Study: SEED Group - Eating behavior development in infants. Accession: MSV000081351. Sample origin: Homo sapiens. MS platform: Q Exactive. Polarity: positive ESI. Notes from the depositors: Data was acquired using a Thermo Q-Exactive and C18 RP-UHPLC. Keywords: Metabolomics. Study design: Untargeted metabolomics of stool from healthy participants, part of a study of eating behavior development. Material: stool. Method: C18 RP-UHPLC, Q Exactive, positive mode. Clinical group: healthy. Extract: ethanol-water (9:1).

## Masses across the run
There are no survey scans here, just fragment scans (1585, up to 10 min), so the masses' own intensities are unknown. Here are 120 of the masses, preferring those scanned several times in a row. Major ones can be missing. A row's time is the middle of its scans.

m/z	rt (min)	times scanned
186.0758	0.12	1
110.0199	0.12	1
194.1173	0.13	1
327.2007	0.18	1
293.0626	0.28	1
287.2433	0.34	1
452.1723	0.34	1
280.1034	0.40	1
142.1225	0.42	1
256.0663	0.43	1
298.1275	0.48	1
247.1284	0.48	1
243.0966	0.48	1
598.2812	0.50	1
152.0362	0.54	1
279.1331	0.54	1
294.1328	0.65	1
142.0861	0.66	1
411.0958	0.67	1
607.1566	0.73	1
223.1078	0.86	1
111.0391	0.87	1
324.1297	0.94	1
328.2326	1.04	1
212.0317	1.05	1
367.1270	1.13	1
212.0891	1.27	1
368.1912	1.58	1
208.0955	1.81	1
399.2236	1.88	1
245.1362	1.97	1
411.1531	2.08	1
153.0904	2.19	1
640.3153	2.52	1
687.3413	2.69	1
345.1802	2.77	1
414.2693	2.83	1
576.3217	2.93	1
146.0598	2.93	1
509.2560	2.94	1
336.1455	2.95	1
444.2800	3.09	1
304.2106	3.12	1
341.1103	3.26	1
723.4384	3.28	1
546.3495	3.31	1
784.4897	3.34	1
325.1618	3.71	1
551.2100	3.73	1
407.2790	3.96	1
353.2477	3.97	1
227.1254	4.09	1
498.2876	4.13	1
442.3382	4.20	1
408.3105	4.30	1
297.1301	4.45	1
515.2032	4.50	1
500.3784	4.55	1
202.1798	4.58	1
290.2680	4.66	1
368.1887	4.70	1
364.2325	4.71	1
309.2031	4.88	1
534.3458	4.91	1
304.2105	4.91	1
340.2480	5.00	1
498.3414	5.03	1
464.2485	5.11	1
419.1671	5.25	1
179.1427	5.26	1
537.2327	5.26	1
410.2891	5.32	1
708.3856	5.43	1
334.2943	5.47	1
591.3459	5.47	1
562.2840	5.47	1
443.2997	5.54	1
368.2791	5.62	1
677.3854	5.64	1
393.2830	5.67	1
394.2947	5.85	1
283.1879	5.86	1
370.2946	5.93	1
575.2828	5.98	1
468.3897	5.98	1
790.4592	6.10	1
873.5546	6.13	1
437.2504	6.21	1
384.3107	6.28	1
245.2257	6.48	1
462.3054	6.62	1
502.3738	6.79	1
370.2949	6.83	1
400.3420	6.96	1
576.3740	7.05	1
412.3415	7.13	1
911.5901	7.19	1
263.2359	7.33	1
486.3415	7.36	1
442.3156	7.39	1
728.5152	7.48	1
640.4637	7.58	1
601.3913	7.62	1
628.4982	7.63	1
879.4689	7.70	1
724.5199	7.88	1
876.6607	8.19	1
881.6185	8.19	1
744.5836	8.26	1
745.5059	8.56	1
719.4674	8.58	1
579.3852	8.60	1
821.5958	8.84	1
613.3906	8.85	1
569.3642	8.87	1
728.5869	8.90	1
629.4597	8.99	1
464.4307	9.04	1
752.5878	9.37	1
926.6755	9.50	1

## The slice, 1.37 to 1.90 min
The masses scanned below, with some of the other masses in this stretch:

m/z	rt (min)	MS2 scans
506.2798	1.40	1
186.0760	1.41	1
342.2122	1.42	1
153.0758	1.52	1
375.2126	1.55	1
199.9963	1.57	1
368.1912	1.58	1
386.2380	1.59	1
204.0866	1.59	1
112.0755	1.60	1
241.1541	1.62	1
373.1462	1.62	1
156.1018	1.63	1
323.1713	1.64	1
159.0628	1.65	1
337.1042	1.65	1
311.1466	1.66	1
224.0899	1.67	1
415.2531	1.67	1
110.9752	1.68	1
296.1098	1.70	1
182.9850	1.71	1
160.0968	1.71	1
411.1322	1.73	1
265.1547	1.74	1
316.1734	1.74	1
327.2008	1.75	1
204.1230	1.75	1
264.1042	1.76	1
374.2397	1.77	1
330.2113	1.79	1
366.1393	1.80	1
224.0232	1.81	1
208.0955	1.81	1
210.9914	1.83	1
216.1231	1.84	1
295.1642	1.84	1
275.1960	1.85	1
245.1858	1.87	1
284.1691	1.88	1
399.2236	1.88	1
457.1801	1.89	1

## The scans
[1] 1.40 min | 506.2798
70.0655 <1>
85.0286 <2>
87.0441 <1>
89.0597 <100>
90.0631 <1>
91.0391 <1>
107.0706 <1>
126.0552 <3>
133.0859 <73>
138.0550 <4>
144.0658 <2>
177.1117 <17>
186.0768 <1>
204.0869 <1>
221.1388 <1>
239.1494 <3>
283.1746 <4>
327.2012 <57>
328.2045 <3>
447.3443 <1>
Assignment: C20H44NO13+; most likely C20H40O13 as [M+NH4]+. No structure assigned. Estimated probability 0.96.
Candidates for C20H40O13 [M+NH4]+, with the chance of each: OCCOCCOCCOCCOCCOCCOCCOC1OC(CO)C(O)C(O)C1O (in silico) (0.20) | none of these (0.80)
Fragment ions: 89.0597: C4H9O2+ | 177.1117: C8H17O4+ | 327.2012: C14H31O8+

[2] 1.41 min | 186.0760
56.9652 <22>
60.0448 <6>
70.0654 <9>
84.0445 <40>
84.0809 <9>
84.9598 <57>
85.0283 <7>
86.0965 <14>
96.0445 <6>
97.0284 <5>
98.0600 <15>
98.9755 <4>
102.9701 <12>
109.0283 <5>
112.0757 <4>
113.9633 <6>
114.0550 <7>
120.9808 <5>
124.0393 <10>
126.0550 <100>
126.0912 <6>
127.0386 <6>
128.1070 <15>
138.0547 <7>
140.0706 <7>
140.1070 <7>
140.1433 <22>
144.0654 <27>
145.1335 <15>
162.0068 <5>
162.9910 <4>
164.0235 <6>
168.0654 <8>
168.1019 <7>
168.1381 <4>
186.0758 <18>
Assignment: The ion is C8H12NO4+. Estimated probability 1.00.
Candidates for C8H13NO5 [M+H-H2O]+, with the chance of each: CC(=O)NC1C2OCC(O2)C(O)C1O (0.16) | none of these (0.84)
Fragment ions: 60.0448: C2H6NO+ | 70.0654: C4H8N+ | 84.0445: C4H6NO+ | 84.0809: C5H10N+ | 85.0283: C4H5O2+ | 86.0965: C5H12N+ loss of C3O4 | 96.0445: C5H6NO+ loss of C3H6O3 | 97.0284: C5H5O2+ loss of C3H7NO2 | 98.0600: C5H8NO+ loss of C3H4O3 | 109.0283: C6H5O2+ loss of C2H7NO2 | 112.0757: C6H10NO+ loss of C2H2O3 | 114.0550: C5H8NO2+ loss of C3H4O2 | 124.0393: C6H6NO2+ loss of C2H6O2 | 126.0550: C6H8NO2+ loss of C2H4O2 | 127.0386: C6H7O3+ loss of C2H5NO | 138.0547: C7H8NO2+ loss of CH4O2 | 140.0706: C7H10NO2+ loss of CH2O2 | 144.0654: C6H10NO3+ loss of C2H2O | 168.0654: C8H10NO3+ loss of H2O | 186.0758: precursor

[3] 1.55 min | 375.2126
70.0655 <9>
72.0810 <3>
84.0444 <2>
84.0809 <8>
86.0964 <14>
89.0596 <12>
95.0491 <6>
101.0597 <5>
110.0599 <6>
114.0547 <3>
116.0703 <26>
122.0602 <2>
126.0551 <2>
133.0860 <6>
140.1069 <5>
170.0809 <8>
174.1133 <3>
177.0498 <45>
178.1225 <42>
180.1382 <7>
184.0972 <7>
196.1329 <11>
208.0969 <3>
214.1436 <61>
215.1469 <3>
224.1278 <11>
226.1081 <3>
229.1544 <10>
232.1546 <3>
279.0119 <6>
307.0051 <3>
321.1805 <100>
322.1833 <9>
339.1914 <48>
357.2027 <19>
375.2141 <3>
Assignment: C17H31N2O7+; most likely C17H30N2O7 as [M+H]+. No structure assigned. Estimated probability 0.95.
Fragment ions: 70.0655: C4H8N+ | 84.0809: C5H10N+ | 86.0964: C5H12N+ | 89.0596: C4H9O2+ | 95.0491: C6H7O+ | 101.0597: C5H9O2+ | 110.0599: C6H8NO+ | 116.0703: C5H10NO2+ | 140.1069: C8H14NO+ | 170.0809: C8H12NO3+ | 177.0498: C5H9N2O5+ | 178.1225: C11H16NO+ | 180.1382: C11H18NO+ | 184.0972: C9H14NO3+ | 196.1329: C11H18NO2+ | 214.1436: C11H20NO3+ | 224.1278: C12H18NO3+ | 229.1544: C11H21N2O3+ | 321.1805: C17H25N2O4+ loss of 3 H2O | 339.1914: C17H27N2O5+ loss of 2 H2O | 357.2027: C17H29N2O6+ loss of H2O | 375.2141: precursor

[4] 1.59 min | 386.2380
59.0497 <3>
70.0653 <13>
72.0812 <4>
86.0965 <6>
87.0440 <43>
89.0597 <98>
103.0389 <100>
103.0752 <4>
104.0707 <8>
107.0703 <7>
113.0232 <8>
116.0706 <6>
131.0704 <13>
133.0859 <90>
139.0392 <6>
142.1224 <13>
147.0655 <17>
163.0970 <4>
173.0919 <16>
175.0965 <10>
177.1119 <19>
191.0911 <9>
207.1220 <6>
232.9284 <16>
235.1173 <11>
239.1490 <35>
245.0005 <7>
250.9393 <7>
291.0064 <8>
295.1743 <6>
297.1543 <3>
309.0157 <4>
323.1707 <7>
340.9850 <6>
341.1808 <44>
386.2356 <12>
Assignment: C16H36NO9+; most likely C16H32O9 as [M+NH4]+. No structure assigned. Estimated probability 0.94.
Candidates for C16H32O9 [M+NH4]+, with the chance of each: CCOC(=O)COCCOCCOCCOCCOCCOCCO (0.14) | none of these (0.86)
Fragment ions: 87.0440: C4H7O2+ | 89.0597: C4H9O2+ | 103.0389: C4H7O3+ | 107.0703: C4H11O3+ | 113.0232: C5H5O3+ | 131.0704: C6H11O3+ | 139.0392: C7H7O3+ | 147.0655: C6H11O4+ | 175.0965: C8H15O4+ | 177.1119: C8H17O4+ | 191.0911: C8H15O5+ | 207.1220: C9H19O5+ | 239.1490: C10H23O6+ | 295.1743: C13H27O7+ loss of C3H9NO2 | 323.1707: C14H27O8+ | 341.1808: C14H29O9+ loss of C2H7N | 386.2356: precursor

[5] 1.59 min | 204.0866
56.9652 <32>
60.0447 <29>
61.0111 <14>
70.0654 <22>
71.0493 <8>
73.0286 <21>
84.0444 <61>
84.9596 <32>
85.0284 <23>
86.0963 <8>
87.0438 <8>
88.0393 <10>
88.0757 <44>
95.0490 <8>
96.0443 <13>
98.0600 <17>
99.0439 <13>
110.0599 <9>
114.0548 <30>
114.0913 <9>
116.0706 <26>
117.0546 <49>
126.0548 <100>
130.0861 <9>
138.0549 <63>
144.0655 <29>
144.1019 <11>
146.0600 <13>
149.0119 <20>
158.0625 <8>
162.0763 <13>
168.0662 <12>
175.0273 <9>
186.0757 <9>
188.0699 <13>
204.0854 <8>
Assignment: The ion is C8H14NO5+. Estimated probability 1.00.
Candidates, with the chance of each: N-acetylglucosamine, CC(=O)NC1C(O)OC(CO)C(O)C1O as [M+H-H2O]+ (0.17) | CC1=NC2C(O1)OC(CO)C(O)C2O as [M+H]+ (0.10) | CC(=O)NC1COC(CO)C(=O)C1O as [M+H]+ (0.06) | CC(=O)NC1C(O)C(O)OC(CO)C1O as [M+H-H2O]+ (0.04) | N-Acetyl-D-Mannosamine, CC(=O)NC(C=O)C(O)C(O)C(O)CO as [M+H-H2O]+ (0.04) | none of these (0.59)
Fragment ions: 60.0447: C2H6NO+ | 70.0654: C4H8N+ | 71.0493: C4H7O+ | 73.0286: C3H5O2+ | 84.0444: C4H6NO+ | 85.0284: C4H5O2+ | 86.0963: C5H12N+ | 87.0438: C4H7O2+ | 88.0393: C3H6NO2+ | 88.0757: C4H10NO+ | 95.0490: C6H7O+ | 96.0443: C5H6NO+ | 98.0600: C5H8NO+ | 99.0439: C5H7O2+ | 110.0599: C6H8NO+ loss of C2H6O4 | 114.0548: C5H8NO2+ loss of C3H6O3 | 114.0913: C6H12NO+ loss of C2H2O4 | 116.0706: C5H10NO2+ loss of C3H4O3 | 117.0546: C5H9O3+ loss of C3H5NO2 | 126.0548: C6H8NO2+ loss of C2H6O3 | 130.0861: C6H12NO2+ loss of C2H2O3 | 138.0549: C7H8NO2+ | 144.0655: C6H10NO3+ loss of C2H4O2 | 162.0763: C6H12NO4+ loss of C2H2O | 168.0662: C8H10NO3+ loss of 2 H2O | 186.0757: C8H12NO4+ loss of H2O | 204.0854: precursor

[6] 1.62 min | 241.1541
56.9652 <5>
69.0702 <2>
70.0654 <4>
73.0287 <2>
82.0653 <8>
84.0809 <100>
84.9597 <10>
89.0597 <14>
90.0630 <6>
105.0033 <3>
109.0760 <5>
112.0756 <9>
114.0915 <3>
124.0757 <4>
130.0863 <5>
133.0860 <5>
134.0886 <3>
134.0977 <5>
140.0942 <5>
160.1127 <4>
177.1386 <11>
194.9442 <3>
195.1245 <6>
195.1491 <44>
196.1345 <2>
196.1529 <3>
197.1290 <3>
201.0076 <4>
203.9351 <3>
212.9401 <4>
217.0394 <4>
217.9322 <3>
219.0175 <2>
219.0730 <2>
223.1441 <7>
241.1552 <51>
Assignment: C12H21N2O3+; most likely C12H20N2O3 as [M+H]+. No structure assigned. Estimated probability 0.84. Likely class: Carboxylic acids and derivatives.
Fragment ions: 70.0654: C4H8N+ | 82.0653: C5H8N+ | 84.0809: C5H10N+ | 109.0760: C6H9N2+ | 112.0756: C6H10NO+ | 124.0757: C7H10NO+ | 130.0863: C6H12NO2+ | 177.1386: C11H17N2+ loss of CH2O2 + H2O | 195.1491: C11H19N2O+ loss of CH2O2 | 223.1441: C12H19N2O2+ loss of H2O | 241.1552: precursor

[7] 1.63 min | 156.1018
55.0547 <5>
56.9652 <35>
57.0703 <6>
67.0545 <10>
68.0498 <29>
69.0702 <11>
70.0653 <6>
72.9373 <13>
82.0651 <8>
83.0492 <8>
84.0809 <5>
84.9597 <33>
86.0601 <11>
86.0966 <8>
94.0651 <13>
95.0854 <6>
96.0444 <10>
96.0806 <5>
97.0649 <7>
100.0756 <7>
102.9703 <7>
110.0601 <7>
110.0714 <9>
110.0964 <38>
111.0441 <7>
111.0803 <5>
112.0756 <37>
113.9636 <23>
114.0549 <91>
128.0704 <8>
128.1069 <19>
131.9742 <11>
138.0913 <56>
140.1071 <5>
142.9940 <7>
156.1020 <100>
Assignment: The ion is C8H14NO2+. Estimated probability 0.99.
Fragment ions: 55.0547: C4H7+ | 57.0703: C4H9+ loss of C4H5NO2 | 67.0545: C5H7+ loss of C3H7NO2 | 68.0498: C4H6N+ loss of C4H8O2 | 69.0702: C5H9+ loss of C3H5NO2 | 70.0653: C4H8N+ loss of C4H6O2 | 82.0651: C5H8N+ loss of C3H6O2 | 83.0492: C5H7O+ loss of C3H7NO | 84.0809: C5H10N+ loss of C3H4O2 | 86.0601: C4H8NO+ loss of C4H6O | 86.0966: C5H12N+ loss of C3H2O2 | 94.0651: C6H8N+ loss of C2H6O2 | 95.0854: C7H11+ loss of CH3NO2 | 96.0444: C5H6NO+ loss of C3H8O | 96.0806: C6H10N+ loss of C2H4O2 | 97.0649: C6H9O+ loss of C2H5NO | 100.0756: C5H10NO+ loss of C3H4O | 110.0601: C6H8NO+ loss of C2H6O | 110.0964: C7H12N+ loss of CH2O2 | 111.0441: C6H7O2+ loss of C2H7N | 111.0803: C7H11O+ loss of CH3NO | 112.0756: C6H10NO+ loss of C2H4O | 114.0549: C5H8NO2+ loss of C3H6 | 128.0704: C6H10NO2+ loss of C2H4 | 128.1069: C7H14NO+ loss of CO | 138.0913: C8H12NO+ loss of H2O | 156.1020: precursor

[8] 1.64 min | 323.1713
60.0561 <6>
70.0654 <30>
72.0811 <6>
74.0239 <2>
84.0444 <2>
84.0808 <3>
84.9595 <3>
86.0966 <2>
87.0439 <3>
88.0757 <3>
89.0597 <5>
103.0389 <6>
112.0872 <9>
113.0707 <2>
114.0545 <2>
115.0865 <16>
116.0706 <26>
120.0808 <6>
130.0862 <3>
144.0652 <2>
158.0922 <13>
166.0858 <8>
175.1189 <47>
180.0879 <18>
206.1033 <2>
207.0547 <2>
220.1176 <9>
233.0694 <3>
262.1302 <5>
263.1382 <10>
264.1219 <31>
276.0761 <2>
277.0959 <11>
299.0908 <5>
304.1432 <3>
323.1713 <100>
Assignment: C15H23N4O4+; most likely C15H22N4O4 as [M+H]+. No structure assigned. Estimated probability 0.92.
Fragment ions: 70.0654: C4H8N+ | 72.0811: C4H10N+ | 74.0239: C2H4NO2+ | 84.0444: C4H6NO+ | 84.0808: C5H10N+ | 86.0966: C5H12N+ | 87.0439: C4H7O2+ | 88.0757: C4H10NO+ | 103.0389: C4H7O3+ | 112.0872: C5H10N3+ | 113.0707: C5H9N2O+ | 114.0545: C5H8NO2+ | 115.0865: C5H11N2O+ | 116.0706: C5H10NO2+ | 120.0808: C8H10N+ | 130.0862: C6H12NO2+ | 144.0652: C6H10NO3+ | 158.0922: C6H12N3O2+ | 166.0858: C9H12NO2+ | 175.1189: C6H15N4O2+ | 262.1302: C14H18N2O3+• | 263.1382: C14H19N2O3+ loss of CH4N2O | 264.1219: C14H18NO4+ loss of CH5N3 | 323.1713: precursor

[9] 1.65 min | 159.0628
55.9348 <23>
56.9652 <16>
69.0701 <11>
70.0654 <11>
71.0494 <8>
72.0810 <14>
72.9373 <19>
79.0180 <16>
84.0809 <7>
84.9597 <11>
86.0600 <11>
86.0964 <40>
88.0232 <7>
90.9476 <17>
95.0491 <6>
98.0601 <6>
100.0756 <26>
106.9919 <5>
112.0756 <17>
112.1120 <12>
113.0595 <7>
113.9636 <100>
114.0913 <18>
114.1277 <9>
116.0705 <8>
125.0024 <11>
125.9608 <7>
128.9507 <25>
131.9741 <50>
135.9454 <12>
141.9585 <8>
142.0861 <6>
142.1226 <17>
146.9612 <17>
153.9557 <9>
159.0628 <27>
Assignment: By mass alone: 86.0600 C4H8NO+.

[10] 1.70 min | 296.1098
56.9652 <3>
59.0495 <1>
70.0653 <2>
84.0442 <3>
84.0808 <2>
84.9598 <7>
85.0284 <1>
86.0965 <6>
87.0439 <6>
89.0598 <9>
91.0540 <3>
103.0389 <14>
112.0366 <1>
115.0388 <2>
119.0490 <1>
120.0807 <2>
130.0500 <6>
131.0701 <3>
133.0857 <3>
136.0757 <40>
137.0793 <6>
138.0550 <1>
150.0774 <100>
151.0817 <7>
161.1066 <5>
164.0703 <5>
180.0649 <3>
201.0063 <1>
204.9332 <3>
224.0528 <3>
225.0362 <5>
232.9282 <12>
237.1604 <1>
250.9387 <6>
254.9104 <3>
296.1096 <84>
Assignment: By mass alone: 136.0757 C8H10NO+, 130.0500 C5H8NO3+, 103.0389 C4H7O3+, 89.0598 C4H9O2+, 87.0439 C4H7O2+, 86.0965 C5H12N+. Often a marker: 136.0757 (tyrosine immonium); isomers are possible.

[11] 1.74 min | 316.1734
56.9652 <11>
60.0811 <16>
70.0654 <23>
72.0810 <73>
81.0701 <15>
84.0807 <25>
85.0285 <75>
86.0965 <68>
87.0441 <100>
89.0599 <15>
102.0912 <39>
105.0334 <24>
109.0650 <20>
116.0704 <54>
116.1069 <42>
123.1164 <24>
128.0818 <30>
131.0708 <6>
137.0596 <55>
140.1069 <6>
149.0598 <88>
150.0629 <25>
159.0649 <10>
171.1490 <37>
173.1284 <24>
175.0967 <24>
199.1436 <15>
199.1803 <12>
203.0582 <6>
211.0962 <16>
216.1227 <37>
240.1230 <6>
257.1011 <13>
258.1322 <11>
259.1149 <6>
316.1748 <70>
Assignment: Lipid: CAR 8:2;O2 (C15H25NO6, [M+H]+).
Fragment ions: 60.0811: C3H10N+ | 70.0654: C4H8N+ | 72.0810: C4H10N+ | 81.0701: C6H9+ | 84.0807: C5H10N+ | 85.0285: C4H5O2+ | 86.0965: C5H12N+ | 87.0441: C4H7O2+ | 89.0599: C4H9O2+ | 102.0912: C5H12NO+ | 105.0334: C7H5O+ | 109.0650: C7H9O+ | 116.0704: C5H10NO2+ | 116.1069: C6H14NO+ | 123.1164: C9H15+ | 131.0708: C6H11O3+ | 137.0596: C8H9O2+ | 140.1069: C8H14NO+ | 149.0598: C9H9O2+ | 159.0649: C7H11O4+ | 175.0967: C8H15O4+ | 211.0962: C11H15O4+ | 216.1227: C10H18NO4+ | 240.1230: C12H18NO4+ loss of C3H8O2 | 257.1011: C12H17O6+ loss of C3H9N | 258.1322: C12H20NO5+ loss of C3H6O | 316.1748: precursor

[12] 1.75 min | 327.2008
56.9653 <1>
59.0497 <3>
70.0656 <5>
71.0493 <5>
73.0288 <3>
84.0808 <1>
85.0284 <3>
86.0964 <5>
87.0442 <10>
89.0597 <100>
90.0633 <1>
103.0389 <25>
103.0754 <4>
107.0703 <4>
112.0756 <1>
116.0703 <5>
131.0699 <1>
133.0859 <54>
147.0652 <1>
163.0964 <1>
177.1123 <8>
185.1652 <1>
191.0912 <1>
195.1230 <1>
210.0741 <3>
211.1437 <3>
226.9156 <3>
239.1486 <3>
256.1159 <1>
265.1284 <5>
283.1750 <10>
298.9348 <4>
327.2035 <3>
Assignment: [M+H]+ of C14H30O8: heptaethylene glycol, OCCOCCOCCOCCOCCOCCOCCO. Estimated probability 0.95.
Candidates for C14H30O8 [M+H]+, with the chance of each: heptaethylene glycol, OCCOCCOCCOCCOCCOCCOCCO (0.95) | none of these (0.05)
Fragment ions: 71.0493: C4H7O+ | 87.0442: C4H7O2+ | 89.0597: C4H9O2+ (piece *CCOCCO) | 103.0389: C4H7O3+ | 103.0754: C5H11O2+ | 177.1123: C8H17O4+ (piece *CCOCCOCCOCCO) | 265.1284: C11H21O7+ | 283.1750: C12H27O7+ loss of C2H4O | 327.2035: precursor

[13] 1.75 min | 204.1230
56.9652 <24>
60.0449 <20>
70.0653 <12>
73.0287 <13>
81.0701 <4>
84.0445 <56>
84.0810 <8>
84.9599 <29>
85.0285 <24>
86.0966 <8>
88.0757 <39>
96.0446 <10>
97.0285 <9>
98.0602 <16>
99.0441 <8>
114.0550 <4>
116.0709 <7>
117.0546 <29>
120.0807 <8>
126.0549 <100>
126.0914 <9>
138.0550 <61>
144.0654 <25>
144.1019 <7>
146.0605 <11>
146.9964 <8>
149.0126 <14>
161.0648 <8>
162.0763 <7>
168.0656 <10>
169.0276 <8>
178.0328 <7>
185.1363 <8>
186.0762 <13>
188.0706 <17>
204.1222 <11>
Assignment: The ion is C9H18NO4+. This scan alone may not settle the call. Estimated probability 0.97.
Fragment ions: 60.0449: C2H6NO+ | 70.0653: C4H8N+ | 73.0287: C3H5O2+ | 81.0701: C6H9+ | 84.0445: C4H6NO+ | 84.0810: C5H10N+ | 85.0285: C4H5O2+ | 86.0966: C5H12N+ | 88.0757: C4H10NO+ | 96.0446: C5H6NO+ | 97.0285: C5H5O2+ | 98.0602: C5H8NO+ | 99.0441: C5H7O2+ | 114.0550: C5H8NO2+ loss of C4H10O2 | 116.0709: C5H10NO2+ loss of C4H8O2 | 117.0546: C5H9O3+ loss of C4H9NO | 120.0807: C8H10N+ | 126.0549: C6H8NO2+ | 126.0914: C7H12NO+ loss of C2H6O3 | 138.0550: C7H8NO2+ | 144.0654: C6H10NO3+ loss of C3H8O | 144.1019: C7H14NO2+ loss of C2H4O2 | 162.0763: C6H12NO4+ loss of C3H6 | 204.1222: precursor

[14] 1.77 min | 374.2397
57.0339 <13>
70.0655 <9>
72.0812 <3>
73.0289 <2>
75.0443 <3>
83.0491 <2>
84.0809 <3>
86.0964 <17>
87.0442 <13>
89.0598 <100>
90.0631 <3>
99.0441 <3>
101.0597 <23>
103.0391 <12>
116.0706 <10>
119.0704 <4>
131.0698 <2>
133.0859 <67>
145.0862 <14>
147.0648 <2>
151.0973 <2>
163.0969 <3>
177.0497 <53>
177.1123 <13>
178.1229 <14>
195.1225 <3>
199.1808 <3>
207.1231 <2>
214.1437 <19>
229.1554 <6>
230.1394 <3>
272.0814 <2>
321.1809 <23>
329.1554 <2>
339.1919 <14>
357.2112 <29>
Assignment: C15H36NO9+; most likely C15H32O9 as [M+NH4]+. No structure assigned. Estimated probability 0.95.
Fragment ions: 57.0339: C3H5O+ | 87.0442: C4H7O2+ | 89.0598: C4H9O2+ | 101.0597: C5H9O2+ | 103.0391: C4H7O3+ | 145.0862: C7H13O3+ | 177.1123: C8H17O4+ | 178.1229: C11H16NO+ | 357.2112: C15H33O9+ loss of NH3

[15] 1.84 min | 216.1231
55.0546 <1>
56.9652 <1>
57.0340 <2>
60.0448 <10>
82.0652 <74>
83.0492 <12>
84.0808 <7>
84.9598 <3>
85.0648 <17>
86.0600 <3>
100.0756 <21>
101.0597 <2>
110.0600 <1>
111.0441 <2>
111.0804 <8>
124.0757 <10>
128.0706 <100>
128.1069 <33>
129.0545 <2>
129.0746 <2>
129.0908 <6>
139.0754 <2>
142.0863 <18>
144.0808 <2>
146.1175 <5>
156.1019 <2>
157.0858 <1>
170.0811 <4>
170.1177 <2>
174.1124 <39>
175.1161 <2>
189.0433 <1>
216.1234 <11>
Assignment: The ion is C10H18NO4+. Estimated probability 0.99.
Fragment ions: 60.0448: C2H6NO+ | 82.0652: C5H8N+ | 83.0492: C5H7O+ | 84.0808: C5H10N+ | 85.0648: C5H9O+ | 100.0756: C5H10NO+ | 111.0804: C7H11O+ | 124.0757: C7H10NO+ loss of C3H8O3 | 128.0706: C6H10NO2+ loss of C4H8O2 | 128.1069: C7H14NO+ loss of C3H4O3 | 129.0908: C7H13O2+ loss of C3H5NO2 | 142.0863: C7H12NO2+ loss of C3H6O2 | 146.1175: C7H16NO2+ loss of C3H2O2 | 170.0811: C8H12NO3+ loss of C2H6O | 174.1124: C8H16NO3+ loss of C2H2O | 216.1234: precursor

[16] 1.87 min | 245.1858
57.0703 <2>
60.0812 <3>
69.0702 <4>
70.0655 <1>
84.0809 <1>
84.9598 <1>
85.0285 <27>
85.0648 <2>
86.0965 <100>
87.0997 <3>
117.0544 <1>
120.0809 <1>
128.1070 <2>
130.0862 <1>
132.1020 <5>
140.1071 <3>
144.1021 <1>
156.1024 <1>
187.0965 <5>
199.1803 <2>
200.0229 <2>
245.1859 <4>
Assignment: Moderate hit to Leucylleucine, CC(C)CC(N)C(=O)NC(CC(C)C)C(=O)O; C12H24N2O3 as [M+H]+. The formula is firmer than the structure. The spectrum does not separate it from H-Leu-Ile-OH (CCC(C)C(NC(=O)C(N)CC(C)C)C(=O)O).
Fragment ions: 70.0655: C4H8N+ | 84.0809: C5H10N+ | 86.0965: C5H12N+ | 120.0809: C8H10N+ | 132.1020: C6H14NO2+ | 199.1803: C11H23N2O+ loss of CH2O2 | 245.1859: precursor

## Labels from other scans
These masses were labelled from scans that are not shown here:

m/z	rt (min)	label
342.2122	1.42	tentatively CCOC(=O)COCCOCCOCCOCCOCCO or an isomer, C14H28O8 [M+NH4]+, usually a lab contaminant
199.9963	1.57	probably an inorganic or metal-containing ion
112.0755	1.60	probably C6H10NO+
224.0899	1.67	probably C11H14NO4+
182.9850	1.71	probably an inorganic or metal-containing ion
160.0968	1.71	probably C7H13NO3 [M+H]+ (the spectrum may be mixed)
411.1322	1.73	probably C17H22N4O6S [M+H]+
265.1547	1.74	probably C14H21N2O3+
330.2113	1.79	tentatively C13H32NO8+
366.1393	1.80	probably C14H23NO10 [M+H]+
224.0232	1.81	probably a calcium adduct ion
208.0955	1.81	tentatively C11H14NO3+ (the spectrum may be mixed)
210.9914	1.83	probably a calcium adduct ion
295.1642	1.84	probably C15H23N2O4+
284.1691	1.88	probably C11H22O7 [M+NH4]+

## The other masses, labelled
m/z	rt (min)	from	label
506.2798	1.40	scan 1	probably C20H40O13 [M+NH4]+
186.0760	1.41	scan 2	C8H12NO4+
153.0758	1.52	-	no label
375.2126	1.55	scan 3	probably C17H30N2O7 [M+H]+
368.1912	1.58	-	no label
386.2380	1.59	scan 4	probably C16H32O9 [M+NH4]+
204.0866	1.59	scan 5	C8H14NO5+
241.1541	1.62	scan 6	probably C12H20N2O3 [M+H]+
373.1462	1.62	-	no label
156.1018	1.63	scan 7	C8H14NO2+
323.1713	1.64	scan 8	probably C15H22N4O4 [M+H]+
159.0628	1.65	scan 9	no label
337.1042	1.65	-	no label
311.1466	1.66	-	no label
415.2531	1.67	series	likely a PEG-type polymer or detergent, in a series 44.026 Da apart in neutral mass
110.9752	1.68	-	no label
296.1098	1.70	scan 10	no label
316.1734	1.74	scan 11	CAR 8:2;O2, C15H25NO6 [M+H]+
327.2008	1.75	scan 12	heptaethylene glycol, C14H30O8 [M+H]+, usually a lab contaminant
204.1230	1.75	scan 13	probably C9H18NO4+
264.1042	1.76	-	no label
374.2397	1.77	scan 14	probably C15H32O9 [M+NH4]+
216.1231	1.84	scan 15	C10H18NO4+
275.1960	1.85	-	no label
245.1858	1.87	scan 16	tentatively Leucylleucine or an isomer, C12H24N2O3 [M+H]+
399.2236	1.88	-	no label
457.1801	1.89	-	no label